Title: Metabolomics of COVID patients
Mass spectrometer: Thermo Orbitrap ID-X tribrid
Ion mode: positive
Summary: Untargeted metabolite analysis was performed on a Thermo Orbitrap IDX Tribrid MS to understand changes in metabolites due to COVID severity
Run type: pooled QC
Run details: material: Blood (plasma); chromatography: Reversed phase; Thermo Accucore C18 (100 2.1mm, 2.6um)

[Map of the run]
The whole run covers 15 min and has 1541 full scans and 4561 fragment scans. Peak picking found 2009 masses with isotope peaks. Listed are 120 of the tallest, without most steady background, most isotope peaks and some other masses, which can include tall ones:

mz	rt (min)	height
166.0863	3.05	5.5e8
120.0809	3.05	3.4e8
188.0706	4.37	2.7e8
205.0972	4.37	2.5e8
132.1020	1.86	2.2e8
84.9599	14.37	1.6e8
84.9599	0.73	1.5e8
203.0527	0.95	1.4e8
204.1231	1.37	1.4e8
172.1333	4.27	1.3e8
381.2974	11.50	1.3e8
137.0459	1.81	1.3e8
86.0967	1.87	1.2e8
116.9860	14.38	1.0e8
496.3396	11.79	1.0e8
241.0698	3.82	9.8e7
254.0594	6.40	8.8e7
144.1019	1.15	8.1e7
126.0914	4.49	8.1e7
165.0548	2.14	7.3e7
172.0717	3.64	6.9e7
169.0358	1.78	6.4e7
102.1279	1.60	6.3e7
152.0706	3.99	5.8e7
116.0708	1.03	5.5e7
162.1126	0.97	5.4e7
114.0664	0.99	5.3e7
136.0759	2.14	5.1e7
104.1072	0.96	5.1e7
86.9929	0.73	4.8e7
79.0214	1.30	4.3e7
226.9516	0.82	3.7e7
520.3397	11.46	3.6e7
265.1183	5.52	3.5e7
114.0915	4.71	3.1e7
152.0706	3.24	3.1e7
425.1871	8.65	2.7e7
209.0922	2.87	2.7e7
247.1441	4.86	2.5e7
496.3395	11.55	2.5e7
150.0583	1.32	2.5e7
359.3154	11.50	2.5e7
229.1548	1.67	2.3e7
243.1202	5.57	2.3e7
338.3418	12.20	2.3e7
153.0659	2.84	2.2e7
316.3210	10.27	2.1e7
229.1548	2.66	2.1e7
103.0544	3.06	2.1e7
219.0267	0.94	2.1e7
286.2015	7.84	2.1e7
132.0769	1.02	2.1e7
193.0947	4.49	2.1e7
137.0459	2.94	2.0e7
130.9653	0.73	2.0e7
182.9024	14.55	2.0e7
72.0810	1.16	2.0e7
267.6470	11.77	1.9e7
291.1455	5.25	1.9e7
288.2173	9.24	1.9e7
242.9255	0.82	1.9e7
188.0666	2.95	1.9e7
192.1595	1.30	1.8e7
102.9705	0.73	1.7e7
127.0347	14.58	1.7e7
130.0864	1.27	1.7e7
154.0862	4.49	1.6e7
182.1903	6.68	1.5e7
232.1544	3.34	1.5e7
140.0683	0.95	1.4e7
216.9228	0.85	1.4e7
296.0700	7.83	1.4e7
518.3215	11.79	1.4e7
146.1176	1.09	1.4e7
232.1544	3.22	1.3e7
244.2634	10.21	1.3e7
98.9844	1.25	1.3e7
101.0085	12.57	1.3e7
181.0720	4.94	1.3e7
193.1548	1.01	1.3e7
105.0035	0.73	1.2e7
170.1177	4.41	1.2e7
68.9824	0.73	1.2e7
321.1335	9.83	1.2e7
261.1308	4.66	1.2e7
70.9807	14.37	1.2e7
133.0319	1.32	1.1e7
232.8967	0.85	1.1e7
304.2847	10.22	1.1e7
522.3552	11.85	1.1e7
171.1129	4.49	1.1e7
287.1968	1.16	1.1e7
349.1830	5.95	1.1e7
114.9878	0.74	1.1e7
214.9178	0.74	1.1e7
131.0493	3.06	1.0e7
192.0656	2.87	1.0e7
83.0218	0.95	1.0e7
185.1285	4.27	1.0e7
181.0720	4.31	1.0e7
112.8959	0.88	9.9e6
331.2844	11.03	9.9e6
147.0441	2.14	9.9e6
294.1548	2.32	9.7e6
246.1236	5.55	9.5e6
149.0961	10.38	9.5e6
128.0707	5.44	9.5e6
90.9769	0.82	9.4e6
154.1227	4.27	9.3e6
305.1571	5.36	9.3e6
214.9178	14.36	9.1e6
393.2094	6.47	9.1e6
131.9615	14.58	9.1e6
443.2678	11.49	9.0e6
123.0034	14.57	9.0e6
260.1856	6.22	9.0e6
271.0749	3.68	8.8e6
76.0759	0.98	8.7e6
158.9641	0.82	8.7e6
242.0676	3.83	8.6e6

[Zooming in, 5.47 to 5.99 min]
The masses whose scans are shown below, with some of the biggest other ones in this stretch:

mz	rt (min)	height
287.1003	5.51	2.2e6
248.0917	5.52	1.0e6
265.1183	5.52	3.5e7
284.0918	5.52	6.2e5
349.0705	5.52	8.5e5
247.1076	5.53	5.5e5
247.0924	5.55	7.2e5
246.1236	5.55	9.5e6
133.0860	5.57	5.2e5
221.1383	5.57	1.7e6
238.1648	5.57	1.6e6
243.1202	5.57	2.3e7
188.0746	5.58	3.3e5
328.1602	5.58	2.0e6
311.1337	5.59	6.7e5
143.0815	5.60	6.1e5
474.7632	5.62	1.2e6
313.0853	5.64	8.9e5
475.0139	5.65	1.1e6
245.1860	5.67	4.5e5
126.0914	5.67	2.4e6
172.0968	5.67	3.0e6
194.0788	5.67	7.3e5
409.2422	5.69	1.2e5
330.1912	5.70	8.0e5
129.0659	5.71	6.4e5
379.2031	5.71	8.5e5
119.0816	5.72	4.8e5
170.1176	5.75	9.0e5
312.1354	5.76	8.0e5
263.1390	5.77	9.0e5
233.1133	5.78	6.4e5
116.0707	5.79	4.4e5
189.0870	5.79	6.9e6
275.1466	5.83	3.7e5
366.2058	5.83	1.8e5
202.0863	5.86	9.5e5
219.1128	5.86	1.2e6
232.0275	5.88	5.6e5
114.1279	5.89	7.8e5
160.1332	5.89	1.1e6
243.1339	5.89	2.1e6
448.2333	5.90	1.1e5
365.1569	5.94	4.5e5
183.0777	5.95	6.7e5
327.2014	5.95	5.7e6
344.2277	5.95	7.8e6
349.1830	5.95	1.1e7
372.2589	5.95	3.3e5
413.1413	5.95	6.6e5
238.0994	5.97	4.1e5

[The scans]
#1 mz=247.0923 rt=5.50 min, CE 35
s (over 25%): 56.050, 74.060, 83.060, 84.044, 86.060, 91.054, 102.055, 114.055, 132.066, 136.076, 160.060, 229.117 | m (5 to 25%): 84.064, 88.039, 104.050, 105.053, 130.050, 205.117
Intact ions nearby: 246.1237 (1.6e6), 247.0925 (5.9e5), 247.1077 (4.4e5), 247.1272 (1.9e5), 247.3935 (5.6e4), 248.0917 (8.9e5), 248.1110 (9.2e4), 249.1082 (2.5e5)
Best ion formula, uncertain: C9H15N2O6+. Estimated probability 0.75. The spectrum may be mixed.
Peak formulas, by exact mass: 56.050 C3H6N+; 74.060 C3H8NO+; 83.060 C4H7N2+; 84.044 C4H6NO+; 86.060 C4H8NO+; 88.039 C3H6NO2+; 91.054 C7H7+; 102.055 C4H8NO2+; 104.050 C7H6N+; 114.055 C5H8NO2+; 130.050 C5H8NO3+; 132.066 C5H10NO3+; 136.076 C8H10NO+; 160.060 C6H10NO4+

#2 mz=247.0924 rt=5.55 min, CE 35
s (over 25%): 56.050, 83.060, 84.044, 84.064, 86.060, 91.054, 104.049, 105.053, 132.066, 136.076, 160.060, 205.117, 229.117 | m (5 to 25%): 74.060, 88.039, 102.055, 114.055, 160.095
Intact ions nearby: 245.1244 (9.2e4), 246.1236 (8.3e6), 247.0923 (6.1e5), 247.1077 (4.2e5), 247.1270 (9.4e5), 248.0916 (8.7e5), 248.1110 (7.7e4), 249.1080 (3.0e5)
Best ion formula, uncertain: C9H15N2O6+. Estimated probability 0.75. The spectrum may be mixed.
Peak formulas, by exact mass: 56.050 C3H6N+; 74.060 C3H8NO+; 83.060 C4H7N2+; 84.044 C4H6NO+; 86.060 C4H8NO+; 88.039 C3H6NO2+; 91.054 C7H7+; 102.055 C4H8NO2+; 104.049 C7H6N+; 114.055 C5H8NO2+; 132.066 C5H10NO3+; 136.076 C8H10NO+; 160.060 C6H10NO4+

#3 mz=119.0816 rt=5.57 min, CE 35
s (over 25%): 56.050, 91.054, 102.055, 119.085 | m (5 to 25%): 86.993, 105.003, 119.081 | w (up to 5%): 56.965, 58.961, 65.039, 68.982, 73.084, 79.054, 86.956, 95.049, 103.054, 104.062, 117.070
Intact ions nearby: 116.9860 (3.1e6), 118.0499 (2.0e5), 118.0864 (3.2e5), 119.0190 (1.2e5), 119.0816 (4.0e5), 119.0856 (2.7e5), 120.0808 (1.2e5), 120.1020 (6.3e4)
Ion C4H11N2O2+, likely [M+H]+ of C4H10N2O2; structure open. Estimated probability 0.80. The spectrum may be mixed.
Peak formulas, by exact mass: 56.050 C3H6N+; 102.055 C4H8NO2+; 119.081 C4H11N2O2+ precursor
Ranked candidates for C4H10N2O2 [M+H]+: 2,4-Diaminobutyric acid, NCCC(N)C(=O)O: 47%; N-(2-Aminoethyl)glycine, NCCNCC(=O)O: 15%; 2,3-diaminobutanoic acid, CC(N)C(N)C(=O)O: 3%; not listed: 35%

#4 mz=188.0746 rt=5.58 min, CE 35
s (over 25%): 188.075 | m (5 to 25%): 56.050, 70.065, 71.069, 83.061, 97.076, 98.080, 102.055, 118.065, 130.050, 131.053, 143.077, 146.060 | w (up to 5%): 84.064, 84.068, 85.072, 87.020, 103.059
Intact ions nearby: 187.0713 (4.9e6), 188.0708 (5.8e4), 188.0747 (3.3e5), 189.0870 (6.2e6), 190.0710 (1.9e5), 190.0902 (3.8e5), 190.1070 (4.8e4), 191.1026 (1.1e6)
Composition C7H11N2O4+; not identified further. The selected precursor is its M+1 isotope peak.

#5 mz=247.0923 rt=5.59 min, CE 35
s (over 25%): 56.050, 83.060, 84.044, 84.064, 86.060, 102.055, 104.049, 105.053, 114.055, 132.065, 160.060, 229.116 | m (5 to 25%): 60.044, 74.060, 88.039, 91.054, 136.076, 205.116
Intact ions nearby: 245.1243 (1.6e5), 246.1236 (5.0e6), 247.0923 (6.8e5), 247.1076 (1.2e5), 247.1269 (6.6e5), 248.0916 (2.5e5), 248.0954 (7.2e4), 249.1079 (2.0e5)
Best ion formula, uncertain: C9H15N2O6+. Estimated probability 0.80. The spectrum may be mixed.
Peak formulas, by exact mass: 56.050 C3H6N+; 60.044 C2H6NO+; 74.060 C3H8NO+; 83.060 C4H7N2+; 84.044 C4H6NO+; 86.060 C4H8NO+; 88.039 C3H6NO2+; 91.054 C7H7+; 102.055 C4H8NO2+; 104.049 C7H6N+; 114.055 C5H8NO2+; 132.065 C5H10NO3+; 136.076 C8H10NO+; 160.060 C6H10NO4+
Ranked candidates: O=C(O)CN(CO)CCN(CC(=O)O)CC(=O)O as [M+H-H2O]+: 22%; NC(CC(=O)O)C(=O)N1CC(O)CC1C(=O)O as [M+H]+: 6%; O=C=C(O)CN(CCNCC(=O)O)CC(=O)O as [M+H]+: 4%; not listed: 68%

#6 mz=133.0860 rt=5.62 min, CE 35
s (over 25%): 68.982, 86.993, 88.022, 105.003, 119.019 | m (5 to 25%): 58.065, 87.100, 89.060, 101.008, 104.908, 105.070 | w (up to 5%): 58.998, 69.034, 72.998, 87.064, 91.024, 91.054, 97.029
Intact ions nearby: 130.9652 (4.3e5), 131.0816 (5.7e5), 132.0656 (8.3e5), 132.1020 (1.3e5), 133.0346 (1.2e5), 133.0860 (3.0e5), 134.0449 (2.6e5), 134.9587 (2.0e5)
Composition C6H13O3+; not identified further. Possibly formed in the source. Some main peaks are unassigned, so the spectrum may be mixed.

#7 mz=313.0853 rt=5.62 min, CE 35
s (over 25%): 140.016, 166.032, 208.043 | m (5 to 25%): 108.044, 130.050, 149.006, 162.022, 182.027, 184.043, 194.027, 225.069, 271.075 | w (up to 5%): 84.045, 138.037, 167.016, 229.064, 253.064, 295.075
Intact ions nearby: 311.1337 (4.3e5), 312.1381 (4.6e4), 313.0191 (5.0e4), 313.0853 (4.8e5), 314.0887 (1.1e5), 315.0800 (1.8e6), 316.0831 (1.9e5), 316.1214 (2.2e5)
[M+H]+ of C13H16N2O5S, probably Acetaminophen mercapturate, CC(=O)Nc1ccc(O)c(SCC(NC(C)=O)C(=O)O)c1. Estimated probability 0.75.
Peak formulas, by exact mass: 84.045 C4H6NO+; 108.044 C6H6NO+; 130.050 C5H8NO3+; 140.016 C6H6NOS+; 149.006 C8H5OS+; 162.022 C5H8NO3S+; 166.032 C8H8NOS+; 182.027 C8H8NO2S+; 184.043 C8H10NO2S+; 194.027 C9H8NO2S+; 208.043 C10H10NO2S+; 225.069 C10H13N2O2S+; 253.064 C11H13N2O3S+; 271.075 C11H15N2O4S+
Ranked candidates for C13H16N2O5S [M+H]+: Acetaminophen mercapturate, CC(=O)Nc1ccc(O)c(SCC(NC(C)=O)C(=O)O)c1: 75%; not listed: 25%

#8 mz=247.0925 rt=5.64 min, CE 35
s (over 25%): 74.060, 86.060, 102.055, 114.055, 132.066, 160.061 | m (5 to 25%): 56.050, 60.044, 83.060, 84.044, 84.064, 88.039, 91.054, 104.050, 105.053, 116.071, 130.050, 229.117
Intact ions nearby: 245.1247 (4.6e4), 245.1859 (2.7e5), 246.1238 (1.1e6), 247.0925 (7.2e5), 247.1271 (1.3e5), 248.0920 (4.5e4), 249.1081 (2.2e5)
Composition C9H15N2O6+; not identified further. Estimated probability 1.00.
Peak formulas, by exact mass: 56.050 C3H6N+; 60.044 C2H6NO+; 74.060 C3H8NO+; 83.060 C4H7N2+; 84.044 C4H6NO+; 86.060 C4H8NO+; 88.039 C3H6NO2+; 91.054 C7H7+; 102.055 C4H8NO2+; 104.050 C7H6N+; 114.055 C5H8NO2+; 116.071 C5H10NO2+; 130.050 C5H8NO3+; 132.066 C5H10NO3+; 160.061 C6H10NO4+
Ranked candidates: O=C(O)CN(CO)CCN(CC(=O)O)CC(=O)O as [M+H-H2O]+: 17%; C=[N+](CCN(CC(=O)O)CC(=O)O)CC(=O)O as [M]+: 6%; not listed: 77%

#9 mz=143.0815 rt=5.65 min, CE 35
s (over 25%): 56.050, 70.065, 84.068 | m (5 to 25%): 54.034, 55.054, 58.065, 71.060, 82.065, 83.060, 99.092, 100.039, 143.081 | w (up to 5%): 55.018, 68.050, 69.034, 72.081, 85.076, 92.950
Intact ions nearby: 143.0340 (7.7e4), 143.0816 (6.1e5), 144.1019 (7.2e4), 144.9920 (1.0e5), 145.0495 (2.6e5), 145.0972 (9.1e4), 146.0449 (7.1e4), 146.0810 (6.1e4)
Composition C6H11N2O2+; not identified further. Estimated probability 1.00.
Peak formulas, by exact mass: 54.034 C3H4N+; 55.054 C4H7+; 56.050 C3H6N+; 58.065 C3H8N+; 69.034 C4H5O+; 70.065 C4H8N+; 71.060 C3H7N2+; 82.065 C5H8N+; 83.060 C4H7N2+; 99.092 C5H11N2+; 100.039 C4H6NO2+; 143.081 C6H11N2O2+ precursor

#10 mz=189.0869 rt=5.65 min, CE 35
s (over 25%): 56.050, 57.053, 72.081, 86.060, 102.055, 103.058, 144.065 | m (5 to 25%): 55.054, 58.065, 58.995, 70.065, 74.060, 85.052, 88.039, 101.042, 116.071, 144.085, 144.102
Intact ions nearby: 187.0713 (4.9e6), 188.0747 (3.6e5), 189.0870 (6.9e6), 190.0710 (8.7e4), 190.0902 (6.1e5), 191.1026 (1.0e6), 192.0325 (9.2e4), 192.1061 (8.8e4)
Composition C7H13N2O4+; not identified further. Estimated probability 0.94.
Peak formulas, by exact mass: 55.054 C4H7+; 56.050 C3H6N+; 58.065 C3H8N+; 70.065 C4H8N+; 72.081 C4H10N+; 74.060 C3H8NO+; 86.060 C4H8NO+; 88.039 C3H6NO2+; 102.055 C4H8NO2+; 116.071 C5H10NO2+; 144.065 C6H10NO3+

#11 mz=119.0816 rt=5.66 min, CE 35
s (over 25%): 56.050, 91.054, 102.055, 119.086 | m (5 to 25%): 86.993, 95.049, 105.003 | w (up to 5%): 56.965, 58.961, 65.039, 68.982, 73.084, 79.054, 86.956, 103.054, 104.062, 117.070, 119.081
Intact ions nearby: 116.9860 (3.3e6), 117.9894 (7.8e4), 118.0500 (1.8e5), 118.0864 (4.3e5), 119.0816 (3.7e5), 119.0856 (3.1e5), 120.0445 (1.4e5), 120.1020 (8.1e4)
Ion C4H11N2O2+, likely [M+H]+ of C4H10N2O2; structure open. Estimated probability 0.80. Likely class: Carboxylic acids and derivatives. The spectrum may be mixed.
Peak formulas, by exact mass: 56.050 C3H6N+; 102.055 C4H8NO2+; 119.081 C4H11N2O2+ precursor
Ranked candidates for C4H10N2O2 [M+H]+: 2,4-Diaminobutyric acid, NCCC(N)C(=O)O: 47%; N-(2-Aminoethyl)glycine, NCCNCC(=O)O: 15%; 2,3-diaminobutanoic acid, CC(N)C(N)C(=O)O: 3%; not listed: 35%

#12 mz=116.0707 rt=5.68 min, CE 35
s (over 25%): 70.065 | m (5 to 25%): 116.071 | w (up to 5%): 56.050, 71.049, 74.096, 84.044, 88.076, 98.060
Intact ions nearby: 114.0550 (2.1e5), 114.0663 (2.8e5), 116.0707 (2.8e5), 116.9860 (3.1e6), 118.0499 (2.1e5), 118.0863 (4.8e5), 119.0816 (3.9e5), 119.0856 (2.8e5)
[M+H]+ of C5H9NO2, probably Proline, O=C(O)C1CCCN1. Estimated probability 0.71.
Peak formulas, by exact mass: 56.050 C3H6N+; 70.065 C4H8N+ pyrrolinium (proline/pyrrolidine immonium); 84.044 C4H6NO+; 116.071 C5H10NO2+ precursor
Ranked candidates for C5H9NO2 [M+H]+: Proline, O=C(O)C1CCCN1: 71%; not listed: 29%

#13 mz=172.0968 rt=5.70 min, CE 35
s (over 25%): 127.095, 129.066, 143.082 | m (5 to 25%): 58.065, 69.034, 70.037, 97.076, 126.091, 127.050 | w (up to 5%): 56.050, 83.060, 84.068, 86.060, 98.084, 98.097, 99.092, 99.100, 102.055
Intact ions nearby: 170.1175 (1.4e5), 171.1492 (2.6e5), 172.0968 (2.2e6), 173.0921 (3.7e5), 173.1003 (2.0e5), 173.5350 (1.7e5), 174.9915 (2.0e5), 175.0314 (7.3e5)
Best ion formula, uncertain: C8H14NO3+. Some main peaks are unassigned, so the spectrum may be mixed.

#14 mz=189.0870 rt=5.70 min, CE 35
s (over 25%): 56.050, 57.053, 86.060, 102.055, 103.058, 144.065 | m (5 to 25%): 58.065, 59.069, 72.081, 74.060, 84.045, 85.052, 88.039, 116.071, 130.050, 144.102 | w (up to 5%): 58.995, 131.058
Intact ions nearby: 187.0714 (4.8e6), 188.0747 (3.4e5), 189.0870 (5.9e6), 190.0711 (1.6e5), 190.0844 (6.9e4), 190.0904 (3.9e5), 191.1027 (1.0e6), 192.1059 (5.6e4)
Composition C7H13N2O4+; not identified further. Estimated probability 0.94.
Peak formulas, by exact mass: 56.050 C3H6N+; 58.065 C3H8N+; 72.081 C4H10N+; 74.060 C3H8NO+; 84.045 C4H6NO+; 86.060 C4H8NO+; 88.039 C3H6NO2+; 102.055 C4H8NO2+; 116.071 C5H10NO2+; 130.050 C5H8NO3+; 144.065 C6H10NO3+

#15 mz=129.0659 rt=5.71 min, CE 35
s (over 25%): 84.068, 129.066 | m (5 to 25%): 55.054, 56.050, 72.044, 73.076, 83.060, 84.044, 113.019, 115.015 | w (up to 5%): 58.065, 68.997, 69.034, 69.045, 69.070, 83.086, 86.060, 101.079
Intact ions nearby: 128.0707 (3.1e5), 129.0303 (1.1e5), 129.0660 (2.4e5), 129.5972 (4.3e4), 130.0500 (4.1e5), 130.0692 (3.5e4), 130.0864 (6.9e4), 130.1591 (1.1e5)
Composition C5H9N2O2+; not identified further. Estimated probability 0.98.
Peak formulas, by exact mass: 55.054 C4H7+; 56.050 C3H6N+; 58.065 C3H8N+; 68.997 C3HO2+; 69.034 C4H5O+; 69.045 C3H5N2+; 72.044 C3H6NO+; 73.076 C3H9N2+; 83.060 C4H7N2+; 84.044 C4H6NO+; 86.060 C4H8NO+; 129.066 C5H9N2O2+ precursor

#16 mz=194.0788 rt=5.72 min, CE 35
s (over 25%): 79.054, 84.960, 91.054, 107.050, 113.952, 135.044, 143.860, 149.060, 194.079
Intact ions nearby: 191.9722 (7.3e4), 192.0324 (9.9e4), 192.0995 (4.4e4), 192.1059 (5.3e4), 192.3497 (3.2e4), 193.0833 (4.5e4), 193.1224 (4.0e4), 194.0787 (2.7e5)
Composition C8H13NNaO3+; not identified further. Another ion of the same compound would help confirm this. Estimated probability 0.91.
Peak formulas, by exact mass: 79.054 C6H7+; 91.054 C7H7+; 107.050 C7H7O+; 135.044 C8H7O2+; 194.079 C8H13NNaO3+ precursor

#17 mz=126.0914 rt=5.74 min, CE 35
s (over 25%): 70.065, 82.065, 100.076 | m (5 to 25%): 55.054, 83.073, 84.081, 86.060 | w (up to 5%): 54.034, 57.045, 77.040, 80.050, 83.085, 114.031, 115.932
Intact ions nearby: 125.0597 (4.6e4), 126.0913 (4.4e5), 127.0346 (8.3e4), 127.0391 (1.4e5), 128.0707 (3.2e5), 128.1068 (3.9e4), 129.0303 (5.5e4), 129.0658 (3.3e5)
Comes out with scan 13, whose fragments include this mass, so it may be a piece formed before the scan. Going by this scan only: Composition C7H12NO+; not identified further. Estimated probability 0.99.
Peak formulas, by exact mass: 54.034 C3H4N+; 55.054 C4H7+; 70.065 C4H8N+; 82.065 C5H8N+; 83.085 C6H11+; 84.081 C5H10N+; 86.060 C4H8NO+; 100.076 C5H10NO+

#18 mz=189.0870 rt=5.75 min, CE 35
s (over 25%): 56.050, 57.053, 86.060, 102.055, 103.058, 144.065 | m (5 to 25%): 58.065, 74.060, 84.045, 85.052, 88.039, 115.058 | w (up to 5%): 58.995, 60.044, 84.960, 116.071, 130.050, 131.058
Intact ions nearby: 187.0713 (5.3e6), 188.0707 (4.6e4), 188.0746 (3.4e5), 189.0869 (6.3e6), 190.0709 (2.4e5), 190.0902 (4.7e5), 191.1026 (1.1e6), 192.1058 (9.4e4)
Composition C7H13N2O4+; not identified further. Estimated probability 0.94.
Peak formulas, by exact mass: 56.050 C3H6N+; 58.065 C3H8N+; 60.044 C2H6NO+; 74.060 C3H8NO+; 84.045 C4H6NO+; 86.060 C4H8NO+; 88.039 C3H6NO2+; 102.055 C4H8NO2+; 116.071 C5H10NO2+; 130.050 C5H8NO3+; 144.065 C6H10NO3+

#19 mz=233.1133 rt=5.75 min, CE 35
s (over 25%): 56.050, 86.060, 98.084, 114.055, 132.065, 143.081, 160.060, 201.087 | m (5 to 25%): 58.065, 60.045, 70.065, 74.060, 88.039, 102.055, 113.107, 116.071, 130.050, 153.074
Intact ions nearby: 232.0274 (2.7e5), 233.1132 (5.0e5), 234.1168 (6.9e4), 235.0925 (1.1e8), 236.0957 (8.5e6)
Best ion formula, uncertain: C9H17N2O5+. Estimated probability 0.78.
Peak formulas, by exact mass: 56.050 C3H6N+; 58.065 C3H8N+; 60.045 C2H6NO+; 70.065 C4H8N+; 74.060 C3H8NO+; 86.060 C4H8NO+; 88.039 C3H6NO2+; 102.055 C4H8NO2+; 113.107 C6H13N2+; 114.055 C5H8NO2+; 116.071 C5H10NO2+; 130.050 C5H8NO3+; 132.065 C5H10NO3+; 143.081 C6H11N2O2+; 160.060 C6H10NO4+; 201.087 C8H13N2O4+

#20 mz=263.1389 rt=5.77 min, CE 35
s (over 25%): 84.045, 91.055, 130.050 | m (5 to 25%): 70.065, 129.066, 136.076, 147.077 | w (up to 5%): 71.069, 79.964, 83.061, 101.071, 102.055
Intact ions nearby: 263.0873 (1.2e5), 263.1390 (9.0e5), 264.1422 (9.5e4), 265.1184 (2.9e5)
Best ion formula, uncertain: C14H19N2O3+. Estimated probability 0.61.
Peak formulas, by exact mass: 70.065 C4H8N+; 83.061 C4H7N2+; 84.045 C4H6NO+; 91.055 C7H7+; 101.071 C4H9N2O+; 129.066 C5H9N2O2+; 130.050 C5H8NO3+; 136.076 C8H10NO+; 147.077 C5H11N2O3+

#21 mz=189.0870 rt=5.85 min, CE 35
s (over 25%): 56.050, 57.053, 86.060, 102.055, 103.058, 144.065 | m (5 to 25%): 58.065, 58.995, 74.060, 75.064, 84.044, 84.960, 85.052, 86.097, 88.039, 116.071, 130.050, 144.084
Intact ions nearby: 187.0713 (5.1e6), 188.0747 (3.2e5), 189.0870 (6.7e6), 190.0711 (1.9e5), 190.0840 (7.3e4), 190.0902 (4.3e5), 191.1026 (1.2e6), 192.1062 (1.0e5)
Composition C7H13N2O4+; not identified further. Estimated probability 0.94.
Peak formulas, by exact mass: 56.050 C3H6N+; 58.065 C3H8N+; 74.060 C3H8NO+; 84.044 C4H6NO+; 86.060 C4H8NO+; 86.097 C5H12N+; 88.039 C3H6NO2+; 102.055 C4H8NO2+; 116.071 C5H10NO2+; 130.050 C5H8NO3+; 144.065 C6H10NO3+

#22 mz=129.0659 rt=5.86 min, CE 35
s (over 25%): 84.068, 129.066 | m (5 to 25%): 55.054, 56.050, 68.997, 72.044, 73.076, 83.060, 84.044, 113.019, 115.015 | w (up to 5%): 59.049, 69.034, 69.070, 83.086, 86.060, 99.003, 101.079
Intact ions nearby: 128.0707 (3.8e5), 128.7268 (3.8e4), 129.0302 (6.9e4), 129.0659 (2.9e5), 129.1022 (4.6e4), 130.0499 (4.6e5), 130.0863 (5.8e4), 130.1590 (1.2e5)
Composition C5H9N2O2+; not identified further. Estimated probability 0.98.
Peak formulas, by exact mass: 55.054 C4H7+; 56.050 C3H6N+; 59.049 C3H7O+; 68.997 C3HO2+; 69.034 C4H5O+; 72.044 C3H6NO+; 73.076 C3H9N2+; 83.060 C4H7N2+; 84.044 C4H6NO+; 86.060 C4H8NO+; 129.066 C5H9N2O2+ precursor

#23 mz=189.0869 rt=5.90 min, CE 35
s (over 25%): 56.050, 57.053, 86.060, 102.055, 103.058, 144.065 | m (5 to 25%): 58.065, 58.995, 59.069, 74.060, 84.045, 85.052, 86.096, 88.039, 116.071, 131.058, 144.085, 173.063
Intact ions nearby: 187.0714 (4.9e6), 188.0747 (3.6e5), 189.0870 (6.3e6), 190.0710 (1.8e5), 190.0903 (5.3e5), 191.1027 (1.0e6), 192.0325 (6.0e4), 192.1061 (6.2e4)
Composition C7H13N2O4+; not identified further. Estimated probability 0.94.
Peak formulas, by exact mass: 56.050 C3H6N+; 58.065 C3H8N+; 74.060 C3H8NO+; 84.045 C4H6NO+; 86.060 C4H8NO+; 86.096 C5H12N+; 88.039 C3H6NO2+; 102.055 C4H8NO2+; 116.071 C5H10NO2+; 144.065 C6H10NO3+

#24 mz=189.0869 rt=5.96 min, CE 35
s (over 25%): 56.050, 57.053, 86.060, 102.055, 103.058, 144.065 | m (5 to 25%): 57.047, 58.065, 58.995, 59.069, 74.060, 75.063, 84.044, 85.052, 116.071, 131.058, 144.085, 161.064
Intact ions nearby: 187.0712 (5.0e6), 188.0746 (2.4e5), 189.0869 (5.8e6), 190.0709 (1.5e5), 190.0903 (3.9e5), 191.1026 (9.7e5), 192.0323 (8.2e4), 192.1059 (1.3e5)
Composition C7H13N2O4+; not identified further. Estimated probability 0.94.
Peak formulas, by exact mass: 56.050 C3H6N+; 58.065 C3H8N+; 74.060 C3H8NO+; 84.044 C4H6NO+; 86.060 C4H8NO+; 102.055 C4H8NO2+; 116.071 C5H10NO2+; 144.065 C6H10NO3+

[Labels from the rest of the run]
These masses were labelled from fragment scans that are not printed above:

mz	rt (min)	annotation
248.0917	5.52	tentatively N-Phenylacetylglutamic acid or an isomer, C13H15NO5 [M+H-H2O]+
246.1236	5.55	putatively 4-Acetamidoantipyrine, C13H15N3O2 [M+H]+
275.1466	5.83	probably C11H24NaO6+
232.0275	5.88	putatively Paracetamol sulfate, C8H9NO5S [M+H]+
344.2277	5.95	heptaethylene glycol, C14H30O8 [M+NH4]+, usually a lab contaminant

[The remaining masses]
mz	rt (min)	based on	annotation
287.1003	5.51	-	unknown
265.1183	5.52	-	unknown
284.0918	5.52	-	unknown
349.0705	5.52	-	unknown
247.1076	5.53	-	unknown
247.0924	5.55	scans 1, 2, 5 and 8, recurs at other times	tentatively C9H15N2O6+ (the spectrum may be mixed) (perhaps background, or a peak's tail)
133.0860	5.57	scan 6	probably C6H13O3+ (the spectrum may be mixed)
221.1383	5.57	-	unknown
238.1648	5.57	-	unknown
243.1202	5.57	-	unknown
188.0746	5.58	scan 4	perhaps an isotope peak of C7H11N2O4+
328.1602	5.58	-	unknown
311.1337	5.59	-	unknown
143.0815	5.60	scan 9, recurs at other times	C6H11N2O2+ (perhaps background, or a peak's tail)
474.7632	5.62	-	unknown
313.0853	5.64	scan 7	likely Acetaminophen mercapturate, C13H16N2O5S [M+H]+
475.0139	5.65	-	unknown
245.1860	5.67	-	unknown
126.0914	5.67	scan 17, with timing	C7H12NO+, probably an in-source fragment of the molecule that gives 172.0968 (tentatively C8H14NO3+)
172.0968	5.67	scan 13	tentatively C8H14NO3+ (the spectrum may be mixed)
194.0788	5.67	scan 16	probably C8H13NNaO3+
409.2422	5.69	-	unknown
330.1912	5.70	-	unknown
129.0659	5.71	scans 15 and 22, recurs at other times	C5H9N2O2+ (perhaps background, or a peak's tail)
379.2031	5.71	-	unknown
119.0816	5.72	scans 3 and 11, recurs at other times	probably C4H10N2O2 [M+H]+ (the spectrum may be mixed) (perhaps background, or a peak's tail)
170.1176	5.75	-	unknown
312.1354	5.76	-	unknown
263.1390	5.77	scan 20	tentatively C14H19N2O3+
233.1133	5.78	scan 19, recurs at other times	tentatively C9H17N2O5+ (perhaps background, or a peak's tail)
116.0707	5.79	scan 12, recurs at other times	likely Proline, C5H9NO2 [M+H]+ (perhaps background, or a peak's tail)
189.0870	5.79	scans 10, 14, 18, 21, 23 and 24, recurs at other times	C7H13N2O4+ (perhaps background, or a peak's tail)
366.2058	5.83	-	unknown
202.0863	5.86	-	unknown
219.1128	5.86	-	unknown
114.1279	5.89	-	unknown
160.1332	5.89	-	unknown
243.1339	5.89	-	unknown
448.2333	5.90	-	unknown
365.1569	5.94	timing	probably [M+K]+ of the molecule that gives 344.2277 (heptaethylene glycol), usually a lab contaminant
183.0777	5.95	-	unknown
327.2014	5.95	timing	probably [M+H]+ of the molecule that gives 344.2277 (heptaethylene glycol), usually a lab contaminant
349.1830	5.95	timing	probably [M+Na]+ of the molecule that gives 344.2277 (heptaethylene glycol), usually a lab contaminant
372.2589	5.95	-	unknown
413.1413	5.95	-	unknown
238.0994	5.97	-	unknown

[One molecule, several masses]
- At 5.95 min, 4 masses probably come from one molecule, heptaethylene glycol (C14H30O8), usually a lab contaminant: 344.2277 [M+NH4]+, 327.2014 [M+H]+, 349.1830 [M+Na]+ and 365.1569 [M+K]+.